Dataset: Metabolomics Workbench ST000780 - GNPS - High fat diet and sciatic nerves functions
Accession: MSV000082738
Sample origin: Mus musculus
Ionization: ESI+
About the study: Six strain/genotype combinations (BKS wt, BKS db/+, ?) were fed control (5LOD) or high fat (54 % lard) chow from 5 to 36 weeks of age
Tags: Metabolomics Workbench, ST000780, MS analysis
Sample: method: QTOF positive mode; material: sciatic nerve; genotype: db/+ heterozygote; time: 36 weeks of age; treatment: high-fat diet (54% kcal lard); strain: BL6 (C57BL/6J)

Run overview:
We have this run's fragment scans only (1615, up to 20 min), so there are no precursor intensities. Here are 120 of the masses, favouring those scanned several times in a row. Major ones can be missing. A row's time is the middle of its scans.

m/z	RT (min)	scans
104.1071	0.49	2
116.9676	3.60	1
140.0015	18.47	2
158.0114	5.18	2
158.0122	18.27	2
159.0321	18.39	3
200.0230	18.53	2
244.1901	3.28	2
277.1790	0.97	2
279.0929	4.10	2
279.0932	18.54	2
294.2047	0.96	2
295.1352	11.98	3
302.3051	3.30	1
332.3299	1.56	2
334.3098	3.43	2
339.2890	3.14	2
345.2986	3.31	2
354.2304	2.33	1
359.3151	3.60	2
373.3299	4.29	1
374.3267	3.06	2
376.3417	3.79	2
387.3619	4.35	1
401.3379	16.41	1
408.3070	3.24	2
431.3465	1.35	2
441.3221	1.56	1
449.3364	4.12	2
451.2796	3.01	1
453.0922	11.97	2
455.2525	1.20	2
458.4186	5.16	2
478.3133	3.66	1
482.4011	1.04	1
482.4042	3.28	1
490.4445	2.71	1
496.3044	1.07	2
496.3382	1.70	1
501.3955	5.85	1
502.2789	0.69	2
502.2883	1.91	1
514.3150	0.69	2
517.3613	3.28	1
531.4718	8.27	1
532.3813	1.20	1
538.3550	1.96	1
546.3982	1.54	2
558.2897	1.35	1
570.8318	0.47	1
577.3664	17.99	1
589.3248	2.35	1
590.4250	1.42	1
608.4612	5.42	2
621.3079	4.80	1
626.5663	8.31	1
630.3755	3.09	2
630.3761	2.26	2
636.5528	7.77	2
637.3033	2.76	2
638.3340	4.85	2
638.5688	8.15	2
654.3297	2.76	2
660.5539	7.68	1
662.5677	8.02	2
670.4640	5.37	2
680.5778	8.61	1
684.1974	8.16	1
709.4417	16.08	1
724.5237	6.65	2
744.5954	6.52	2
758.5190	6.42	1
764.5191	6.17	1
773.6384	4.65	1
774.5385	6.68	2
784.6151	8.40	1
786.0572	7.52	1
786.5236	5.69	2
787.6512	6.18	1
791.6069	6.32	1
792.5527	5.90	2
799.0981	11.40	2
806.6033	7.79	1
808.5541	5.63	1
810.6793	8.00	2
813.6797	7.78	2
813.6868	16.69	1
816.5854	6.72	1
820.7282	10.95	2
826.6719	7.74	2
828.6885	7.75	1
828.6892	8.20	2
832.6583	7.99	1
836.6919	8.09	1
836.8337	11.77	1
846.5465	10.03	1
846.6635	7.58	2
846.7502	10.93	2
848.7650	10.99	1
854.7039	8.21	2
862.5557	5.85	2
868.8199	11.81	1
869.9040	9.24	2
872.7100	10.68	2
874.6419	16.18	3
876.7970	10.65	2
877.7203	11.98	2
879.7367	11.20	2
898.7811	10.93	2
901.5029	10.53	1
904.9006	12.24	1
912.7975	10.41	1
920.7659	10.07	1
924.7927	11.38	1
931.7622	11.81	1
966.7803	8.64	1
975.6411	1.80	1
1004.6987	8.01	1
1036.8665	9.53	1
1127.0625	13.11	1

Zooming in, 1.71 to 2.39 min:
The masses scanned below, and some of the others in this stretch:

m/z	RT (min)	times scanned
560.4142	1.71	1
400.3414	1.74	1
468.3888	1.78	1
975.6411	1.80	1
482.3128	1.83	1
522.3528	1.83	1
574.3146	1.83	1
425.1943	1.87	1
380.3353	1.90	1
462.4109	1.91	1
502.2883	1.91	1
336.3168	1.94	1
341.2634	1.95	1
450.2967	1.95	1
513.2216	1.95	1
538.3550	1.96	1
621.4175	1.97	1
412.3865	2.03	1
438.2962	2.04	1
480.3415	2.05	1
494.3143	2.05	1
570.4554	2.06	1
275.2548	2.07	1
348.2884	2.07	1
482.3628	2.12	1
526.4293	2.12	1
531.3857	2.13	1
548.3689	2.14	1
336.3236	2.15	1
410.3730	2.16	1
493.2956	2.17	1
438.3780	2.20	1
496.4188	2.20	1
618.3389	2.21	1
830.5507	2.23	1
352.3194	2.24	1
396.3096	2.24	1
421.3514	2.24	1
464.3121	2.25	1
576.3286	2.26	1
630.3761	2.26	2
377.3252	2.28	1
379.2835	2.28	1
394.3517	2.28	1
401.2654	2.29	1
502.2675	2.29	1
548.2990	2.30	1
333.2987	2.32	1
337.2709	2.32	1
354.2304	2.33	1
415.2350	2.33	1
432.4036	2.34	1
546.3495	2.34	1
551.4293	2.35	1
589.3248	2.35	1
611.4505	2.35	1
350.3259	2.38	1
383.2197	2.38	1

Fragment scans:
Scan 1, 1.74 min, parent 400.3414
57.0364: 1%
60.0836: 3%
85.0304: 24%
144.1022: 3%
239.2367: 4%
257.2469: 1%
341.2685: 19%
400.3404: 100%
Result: Composition C23H46NO4+; not identified further.

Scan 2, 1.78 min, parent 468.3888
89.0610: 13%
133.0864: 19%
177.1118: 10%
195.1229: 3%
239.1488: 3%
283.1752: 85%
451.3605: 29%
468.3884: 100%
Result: Ion C24H54NO7+, likely [M+NH4]+ of C24H50O7; structure open. (p = 0.98). Class: Organooxygen compounds.
Ranked candidates for C24H50O7 [M+NH4]+:
Hexaethylene glycol monododecyl ether, CCCCCCCCCCCCOCCOCCOCCOCCOCCOCCO, p=0.45
CCCCCCCCCCC(C)OCCOCCOCCOCCOCCOCCO (in silico), p=0.04
CCCCCCCC(CCCC)OCCOCCOCCOCCOCCOCCO, p=0.03
something else, p=0.48
Peak assignments:
468.3884 = precursor
451.3605 = C24H51O7+ loss of NH3
283.1752 = C12H27O7+

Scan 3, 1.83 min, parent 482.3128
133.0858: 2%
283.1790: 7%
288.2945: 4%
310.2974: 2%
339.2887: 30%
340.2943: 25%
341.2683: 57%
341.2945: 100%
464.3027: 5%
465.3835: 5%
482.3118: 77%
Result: Neutral losses: C2H8NO4P to 341.2945.

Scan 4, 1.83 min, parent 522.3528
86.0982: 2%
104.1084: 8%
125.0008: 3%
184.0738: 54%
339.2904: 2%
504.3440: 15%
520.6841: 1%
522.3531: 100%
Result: LPC 18:1, C26H52NO7P, [M+H]+; lysophosphatidylcholine by its class-specific fragments.
Peak assignments:
522.3531 = precursor
504.3440 = C26H51NO6P+ loss of H2O
339.2904 = C21H39O3+
184.0738 = C5H15NO4P+
125.0008 = C2H6O4P+

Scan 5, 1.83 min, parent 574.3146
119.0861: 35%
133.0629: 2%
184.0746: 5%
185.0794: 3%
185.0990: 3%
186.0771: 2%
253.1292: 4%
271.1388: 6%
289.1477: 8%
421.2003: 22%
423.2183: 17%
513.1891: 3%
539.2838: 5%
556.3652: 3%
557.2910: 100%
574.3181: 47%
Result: Neutral losses: NH3 to 557.2910. By mass alone: 119.0861 C9H11+.

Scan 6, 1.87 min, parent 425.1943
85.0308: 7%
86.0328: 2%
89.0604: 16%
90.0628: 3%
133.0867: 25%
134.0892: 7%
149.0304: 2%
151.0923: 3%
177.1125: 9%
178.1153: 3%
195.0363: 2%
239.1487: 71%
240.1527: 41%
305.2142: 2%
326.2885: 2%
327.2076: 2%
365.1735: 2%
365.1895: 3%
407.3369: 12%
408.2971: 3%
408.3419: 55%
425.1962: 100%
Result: By mass alone: 133.0867 C6H13O3+, 89.0604 C4H9O2+. Often a marker: 133.0867 (polyethylene glycol unit), 89.0604 (polyethylene glycol unit); isomers are possible.

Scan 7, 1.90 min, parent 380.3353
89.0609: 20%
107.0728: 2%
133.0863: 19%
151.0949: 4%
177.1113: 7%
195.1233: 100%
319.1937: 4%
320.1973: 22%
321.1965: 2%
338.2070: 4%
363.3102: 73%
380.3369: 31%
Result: [M+NH4]+ of C20H42O5; probably 3,6,9,12-Tetraoxatetracosan-1-ol, CCCCCCCCCCCCOCCOCCOCCOCCO or a near isomer. (p = 0.78). Class: Organooxygen compounds.
Peak assignments:
380.3369 = precursor
363.3102 = C20H43O5+ loss of NH3
195.1233 = C8H19O5+

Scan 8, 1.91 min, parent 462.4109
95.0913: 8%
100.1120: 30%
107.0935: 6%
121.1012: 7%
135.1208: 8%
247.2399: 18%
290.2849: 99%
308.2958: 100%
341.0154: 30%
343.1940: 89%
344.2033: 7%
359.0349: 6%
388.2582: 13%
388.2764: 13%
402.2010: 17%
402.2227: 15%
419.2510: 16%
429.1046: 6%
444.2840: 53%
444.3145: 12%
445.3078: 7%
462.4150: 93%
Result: By mass alone: 121.1012 C9H13+, 100.1120 C6H14N+.

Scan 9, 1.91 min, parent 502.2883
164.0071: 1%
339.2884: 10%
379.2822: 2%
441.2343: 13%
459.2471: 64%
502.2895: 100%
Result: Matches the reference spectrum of LPE 18:1: C23H46NO7P, ion [M+Na]+. (lysophosphatidylethanolamine).
Peak assignments:
502.2895 = precursor
459.2471 = C21H41NaO7P+ loss of C2H5N
379.2822 = C21H40NaO4+

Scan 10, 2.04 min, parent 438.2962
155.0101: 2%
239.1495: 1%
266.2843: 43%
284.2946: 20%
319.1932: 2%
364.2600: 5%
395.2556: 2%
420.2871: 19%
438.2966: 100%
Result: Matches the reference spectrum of LPE O-16:1: C21H44NO6P, ion [M+H]+. The chain is known only by its carbons and double bonds. Compound class: ether lysophosphatidylethanolamine.
Peak assignments:
438.2966 = precursor
420.2871 = C21H43NO5P+ loss of H2O
364.2600 = C18H39NO4P+ loss of C3H6O2
284.2946 = C18H38NO+
266.2843 = C18H36N+
155.0101 = C3H8O5P+

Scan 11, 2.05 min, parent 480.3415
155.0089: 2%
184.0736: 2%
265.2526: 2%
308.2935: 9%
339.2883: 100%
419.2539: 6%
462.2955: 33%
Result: Best ion formula, uncertain: C24H51NO6P+. (p = 0.57).
Peak assignments:
339.2883 = C21H39O3+
308.2935 = C20H38NO+

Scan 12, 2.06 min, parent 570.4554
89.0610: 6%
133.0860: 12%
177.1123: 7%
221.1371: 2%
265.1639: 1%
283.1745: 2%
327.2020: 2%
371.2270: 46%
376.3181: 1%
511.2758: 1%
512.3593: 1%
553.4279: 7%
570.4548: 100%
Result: Ion C29H64NO9+, likely [M+NH4]+ of C29H60O9; structure open. (p = 0.96).
Ranked candidates for C29H60O9 [M+NH4]+:
CCCCCCCCCCCC(C)OCCOCCOCCOCCOCCOCCOCCOCCO, p=0.23
CCCCCCCCCCCCCOCCOCCOCCOCCOCCOCCOCCOCCO, p=0.06
CCCCCCC(CCCCCC)OCCOCCOCCOCCOCCOCCOCCOCCO (in silico), p=0.03
something else, p=0.68
Peak assignments:
570.4548 = precursor
553.4279 = C29H61O9+ loss of NH3
371.2270 = C16H35O9+
327.2020 = C14H31O8+
221.1371 = C10H21O5+
177.1123 = C8H17O4+
133.0860 = C6H13O3+
89.0610 = C4H9O2+

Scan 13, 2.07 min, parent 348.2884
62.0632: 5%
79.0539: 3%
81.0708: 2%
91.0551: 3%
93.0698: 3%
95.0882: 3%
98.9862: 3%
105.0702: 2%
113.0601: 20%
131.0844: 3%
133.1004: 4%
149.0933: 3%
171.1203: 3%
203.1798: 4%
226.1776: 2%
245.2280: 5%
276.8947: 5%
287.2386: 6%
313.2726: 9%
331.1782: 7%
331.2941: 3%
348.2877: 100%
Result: Composition C22H38NO2+; not identified further. (p = 0.99).
Peak assignments:
348.2877 = precursor
287.2386 = C20H31O+ loss of C2H7NO
245.2280 = C18H29+
203.1798 = C15H23+
133.1004 = C10H13+
131.0844 = C10H11+
113.0601 = C6H9O2+
105.0702 = C8H9+
93.0698 = C7H9+
91.0551 = C7H7+
81.0708 = C6H9+
79.0539 = C6H7+

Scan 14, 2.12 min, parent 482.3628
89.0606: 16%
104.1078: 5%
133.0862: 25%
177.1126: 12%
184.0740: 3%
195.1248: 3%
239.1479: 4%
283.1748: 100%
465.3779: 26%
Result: By mass alone: 89.0606 C4H9O2+. Often a marker: 89.0606 (polyethylene glycol unit); isomers are possible. Tentative formulas, best first: C24H52NO8+, score 0.15.

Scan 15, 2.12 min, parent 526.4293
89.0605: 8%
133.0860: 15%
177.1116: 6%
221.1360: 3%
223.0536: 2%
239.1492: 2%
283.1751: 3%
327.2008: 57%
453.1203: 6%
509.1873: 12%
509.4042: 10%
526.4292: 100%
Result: Ion C27H60NO8+, likely [M+NH4]+ of C27H56O8; structure open. (p = 0.92). Class: Organooxygen compounds.
Peak assignments:
526.4292 = precursor
509.4042 = C27H57O8+ loss of NH3
327.2008 = C14H31O8+
283.1751 = C12H27O7+

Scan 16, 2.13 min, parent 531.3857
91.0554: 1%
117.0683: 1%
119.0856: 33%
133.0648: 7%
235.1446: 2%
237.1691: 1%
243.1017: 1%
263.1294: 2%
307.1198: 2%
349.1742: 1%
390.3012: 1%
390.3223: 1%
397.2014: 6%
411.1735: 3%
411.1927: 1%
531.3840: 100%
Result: Comes out with scan 15, and together they fit one molecule, C27H56O8, as [M+NH4]+ there and [M+Na]+ here. The ion is then C27H56NaO8+.
Peak assignments:
531.3840 = precursor
133.0648 = C9H9O+
119.0856 = C9H11+

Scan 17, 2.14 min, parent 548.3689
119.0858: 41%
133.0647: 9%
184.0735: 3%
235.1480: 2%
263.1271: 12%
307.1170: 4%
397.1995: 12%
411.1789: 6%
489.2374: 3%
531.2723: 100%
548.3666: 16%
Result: Composition C28H55NO7P+; not identified further. Much of the strong signal is not assigned to this ion.

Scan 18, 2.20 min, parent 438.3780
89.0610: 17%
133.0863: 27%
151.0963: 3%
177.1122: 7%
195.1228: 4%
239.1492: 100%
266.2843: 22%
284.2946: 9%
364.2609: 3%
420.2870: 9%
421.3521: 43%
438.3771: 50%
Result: Ion C23H52NO6+, likely [M+NH4]+ of C23H48O6; structure open. (p = 0.98). Class: Organooxygen compounds.
Ranked candidates for C23H48O6 [M+NH4]+:
2-[2-[2-[2-(2-tridecoxyethoxy)ethoxy]ethoxy]ethoxy]ethanol, CCCCCCCCCCCCCOCCOCCOCCOCCOCCO, p=0.20
CCCCCCCCCCCC(C)OCCOCCOCCOCCOCCO (in silico), p=0.08
CC(C)CC(C)CCCC(C)CCOCCOCCOCCOCCOCCO, p=0.03
something else, p=0.69
Peak assignments:
438.3771 = precursor
421.3521 = C23H49O6+ loss of NH3
239.1492 = C10H23O6+

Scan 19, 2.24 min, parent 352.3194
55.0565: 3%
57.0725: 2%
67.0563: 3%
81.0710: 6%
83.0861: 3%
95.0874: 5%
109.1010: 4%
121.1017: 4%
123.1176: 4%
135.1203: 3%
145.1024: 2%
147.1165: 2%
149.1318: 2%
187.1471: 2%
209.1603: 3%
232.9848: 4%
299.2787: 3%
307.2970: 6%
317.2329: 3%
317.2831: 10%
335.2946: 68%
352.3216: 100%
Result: Composition C22H42NO2+; not identified further. (p = 0.99).
Peak assignments:
352.3216 = precursor
335.2946 = C22H39O2+ loss of NH3
317.2831 = C22H37O+ loss of H2O + NH3
123.1176 = C9H15+
121.1017 = C9H13+
109.1010 = C8H13+
81.0710 = C6H9+

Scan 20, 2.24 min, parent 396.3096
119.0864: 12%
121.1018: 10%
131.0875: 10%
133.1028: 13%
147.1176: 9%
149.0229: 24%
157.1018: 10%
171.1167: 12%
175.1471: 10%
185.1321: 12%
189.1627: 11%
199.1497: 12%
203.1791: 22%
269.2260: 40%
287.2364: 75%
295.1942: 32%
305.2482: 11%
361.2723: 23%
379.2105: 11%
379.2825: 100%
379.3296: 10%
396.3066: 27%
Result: Tentatively the lipid MG 20:4 (C23H38O4, [M+NH4]+). (p = 0.64).
Peak assignments:
396.3066 = precursor
379.2825 = C23H39O4+ loss of NH3
361.2723 = C23H37O3+ loss of H2O + NH3
305.2482 = C20H33O2+ loss of C3H9NO2
287.2364 = C20H31O+
269.2260 = C20H29+
203.1791 = C15H23+
199.1497 = C15H19+
189.1627 = C14H21+
185.1321 = C14H17+
175.1471 = C13H19+
171.1167 = C13H15+
157.1018 = C12H13+
149.0229 = C8H5O3+
147.1176 = C11H15+
121.1018 = C9H13+
119.0864 = C9H11+

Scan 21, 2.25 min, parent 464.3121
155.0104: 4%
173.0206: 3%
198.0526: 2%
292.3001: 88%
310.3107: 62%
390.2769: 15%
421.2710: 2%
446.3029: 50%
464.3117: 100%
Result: Composition C23H47NO6P+; not identified further. (p = 1.00). Class: Glycerophospholipids.
Peak assignments:
464.3117 = precursor
446.3029 = C23H45NO5P+ loss of H2O
390.2769 = C20H41NO4P+ loss of C3H6O2
310.3107 = C20H40NO+
292.3001 = C20H38N+
155.0104 = C3H8O5P+

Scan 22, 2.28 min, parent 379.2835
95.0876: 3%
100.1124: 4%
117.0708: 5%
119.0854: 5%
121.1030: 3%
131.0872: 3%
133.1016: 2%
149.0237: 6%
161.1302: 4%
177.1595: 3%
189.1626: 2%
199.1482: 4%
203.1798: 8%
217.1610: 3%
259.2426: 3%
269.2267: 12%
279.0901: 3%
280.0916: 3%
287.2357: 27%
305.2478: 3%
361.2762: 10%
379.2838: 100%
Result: Appears at about the same time as scan 20, and together they fit one molecule, C23H38O4, as [M+NH4]+ there and [M+H]+ here. That would make the ion C23H39O4+.
Peak assignments:
379.2838 = precursor
361.2762 = C23H37O3+ loss of H2O
305.2478 = C20H33O2+ loss of C3H6O2
287.2357 = C20H31O+ loss of C3H8O3
269.2267 = C20H29+
259.2426 = C19H31+
203.1798 = C15H23+
199.1482 = C15H19+
189.1626 = C14H21+
149.0237 = C8H5O3+
133.1016 = C10H13+
119.0854 = C9H11+
117.0708 = C9H9+

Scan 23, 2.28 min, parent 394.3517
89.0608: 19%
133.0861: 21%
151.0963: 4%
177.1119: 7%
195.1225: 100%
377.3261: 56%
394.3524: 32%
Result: Ion C21H48NO5+, likely [M+NH4]+ of C21H44O5; structure open. (p = 0.95). Class: Organooxygen compounds.
Ranked candidates for C21H44O5 [M+NH4]+:
2-[2-[2-(2-tridecoxyethoxy)ethoxy]ethoxy]ethanol, CCCCCCCCCCCCCOCCOCCOCCOCCO, p=0.26
2-[2-[2-[2-(11-methyldodecoxy)ethoxy]ethoxy]ethoxy]ethanol, CC(C)CCCCCCCCCCOCCOCCOCCOCCO, p=0.03
something else, p=0.71
Peak assignments:
394.3524 = precursor
377.3261 = C21H45O5+ loss of NH3
195.1225 = C8H19O5+
151.0963 = C6H15O4+

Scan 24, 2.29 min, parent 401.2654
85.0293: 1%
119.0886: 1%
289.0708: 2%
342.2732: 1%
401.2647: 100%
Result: Comes out with scan 20, and the two masses fit one molecule, C23H38O4, as [M+NH4]+ there and [M+Na]+ here. The ion is then C23H38NaO4+.

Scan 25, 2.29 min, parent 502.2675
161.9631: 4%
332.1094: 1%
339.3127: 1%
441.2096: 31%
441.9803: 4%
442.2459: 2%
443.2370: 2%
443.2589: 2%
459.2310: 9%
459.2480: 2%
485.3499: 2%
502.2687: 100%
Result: Composition C23H46KNO6P+; not identified further. This ion alone may not settle the call.

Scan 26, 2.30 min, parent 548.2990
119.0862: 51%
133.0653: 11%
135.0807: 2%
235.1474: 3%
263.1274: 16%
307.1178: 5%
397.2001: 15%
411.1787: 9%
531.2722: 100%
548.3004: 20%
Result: Ion C33H42NO6+, likely [M+NH4]+ of C33H38O6; structure open. (p = 0.90).
Peak assignments:
548.3004 = precursor
531.2722 = C33H39O6+ loss of NH3
411.1787 = C24H27O6+
397.2001 = C24H29O5+
307.1178 = C16H19O6+
263.1274 = C15H19O4+
133.0653 = C9H9O+
119.0862 = C9H11+

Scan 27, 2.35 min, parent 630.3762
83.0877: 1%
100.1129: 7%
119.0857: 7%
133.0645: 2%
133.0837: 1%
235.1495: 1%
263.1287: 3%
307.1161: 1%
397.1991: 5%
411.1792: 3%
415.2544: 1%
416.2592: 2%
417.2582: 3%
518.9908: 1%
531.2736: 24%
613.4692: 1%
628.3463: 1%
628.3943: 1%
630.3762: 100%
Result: By mass alone: 119.0857 C9H11+, 100.1129 C6H14N+.

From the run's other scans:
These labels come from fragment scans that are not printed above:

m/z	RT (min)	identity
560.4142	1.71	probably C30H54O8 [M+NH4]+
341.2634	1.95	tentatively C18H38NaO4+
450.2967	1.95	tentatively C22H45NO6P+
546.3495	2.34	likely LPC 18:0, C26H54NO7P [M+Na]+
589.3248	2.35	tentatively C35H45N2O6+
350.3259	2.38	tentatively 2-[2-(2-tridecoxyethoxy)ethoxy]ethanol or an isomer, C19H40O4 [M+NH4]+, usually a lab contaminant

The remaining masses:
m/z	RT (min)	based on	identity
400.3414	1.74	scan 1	probably C23H46NO4+
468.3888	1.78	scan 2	probably C24H50O7 [M+NH4]+
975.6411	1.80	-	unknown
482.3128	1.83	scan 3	unknown
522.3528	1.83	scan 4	LPC 18:1, C26H52NO7P [M+H]+
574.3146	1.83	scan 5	unknown
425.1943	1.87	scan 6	unknown
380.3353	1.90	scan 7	likely 3,6,9,12-Tetraoxatetracosan-1-ol or an isomer, C20H42O5 [M+NH4]+, usually a lab contaminant
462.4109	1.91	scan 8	unknown
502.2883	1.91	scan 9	putatively LPE 18:1, C23H46NO7P [M+Na]+
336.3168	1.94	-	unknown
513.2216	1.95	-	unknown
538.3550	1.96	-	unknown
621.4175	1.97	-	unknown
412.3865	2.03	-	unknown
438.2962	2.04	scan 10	putatively LPE O-16:1, C21H44NO6P [M+H]+
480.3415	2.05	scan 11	tentatively C24H51NO6P+
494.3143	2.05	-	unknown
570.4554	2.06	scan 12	probably C29H60O9 [M+NH4]+
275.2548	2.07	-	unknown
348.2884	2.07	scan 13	C22H38NO2+
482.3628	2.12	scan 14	unknown
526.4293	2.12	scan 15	probably C27H56O8 [M+NH4]+
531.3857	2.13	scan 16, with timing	probably [M+Na]+ of the molecule that gives 526.4293 (C27H56O8)
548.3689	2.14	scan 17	probably C28H55NO7P+ (the spectrum may be mixed)
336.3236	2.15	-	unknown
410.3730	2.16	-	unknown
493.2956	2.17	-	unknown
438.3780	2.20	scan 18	probably C23H48O6 [M+NH4]+
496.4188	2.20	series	likely an ethoxylated polymer, in a series with steps of C2H4O
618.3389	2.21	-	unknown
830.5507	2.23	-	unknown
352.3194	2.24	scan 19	C22H42NO2+
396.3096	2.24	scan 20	tentatively MG 20:4, C23H38O4 [M+NH4]+
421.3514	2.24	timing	probably [M+H]+ of the molecule that gives 438.3780 (C23H48O6)
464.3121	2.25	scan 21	C23H47NO6P+
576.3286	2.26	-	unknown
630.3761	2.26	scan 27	unknown
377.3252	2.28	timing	probably [M+H]+ of the molecule that gives 394.3517 (C21H44O5)
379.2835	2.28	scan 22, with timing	probably [M+H]+ of the molecule that gives 396.3096 (tentatively MG 20:4)
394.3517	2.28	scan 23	probably C21H44O5 [M+NH4]+
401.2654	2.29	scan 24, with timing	probably [M+Na]+ of the molecule that gives 396.3096 (tentatively MG 20:4)
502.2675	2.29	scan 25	probably C23H46KNO6P+
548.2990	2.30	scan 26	probably C33H38O6 [M+NH4]+
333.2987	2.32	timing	probably [M+H]+ of the molecule that gives 350.3259 (tentatively 2-[2-(2-tridecoxyethoxy)ethoxy]ethanol or an isomer), usually a lab contaminant
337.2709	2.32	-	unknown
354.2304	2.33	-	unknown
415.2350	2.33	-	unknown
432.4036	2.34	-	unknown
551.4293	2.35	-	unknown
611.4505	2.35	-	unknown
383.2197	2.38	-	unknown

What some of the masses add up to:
- At 2.12 min, 2 masses probably come from one molecule, C27H56O8: 526.4293 [M+NH4]+ and 531.3857 [M+Na]+.
- At 2.20 min, 2 masses probably come from one molecule, C23H48O6: 438.3780 [M+NH4]+ and 421.3514 [M+H]+.
- At 2.24 min, 3 masses probably come from one molecule, tentatively MG 20:4 (C23H38O4): 396.3096 [M+NH4]+, 379.2835 [M+H]+ and 401.2654 [M+Na]+.
- At 2.28 min, 2 masses probably come from one molecule, C21H44O5: 394.3517 [M+NH4]+ and 377.3252 [M+H]+.
- At 2.38 min, 2 masses probably come from one molecule, tentatively 2-[2-(2-tridecoxyethoxy)ethoxy]ethanol or an isomer (C19H40O4), usually a lab contaminant: 350.3259 [M+NH4]+ and 333.2987 [M+H]+.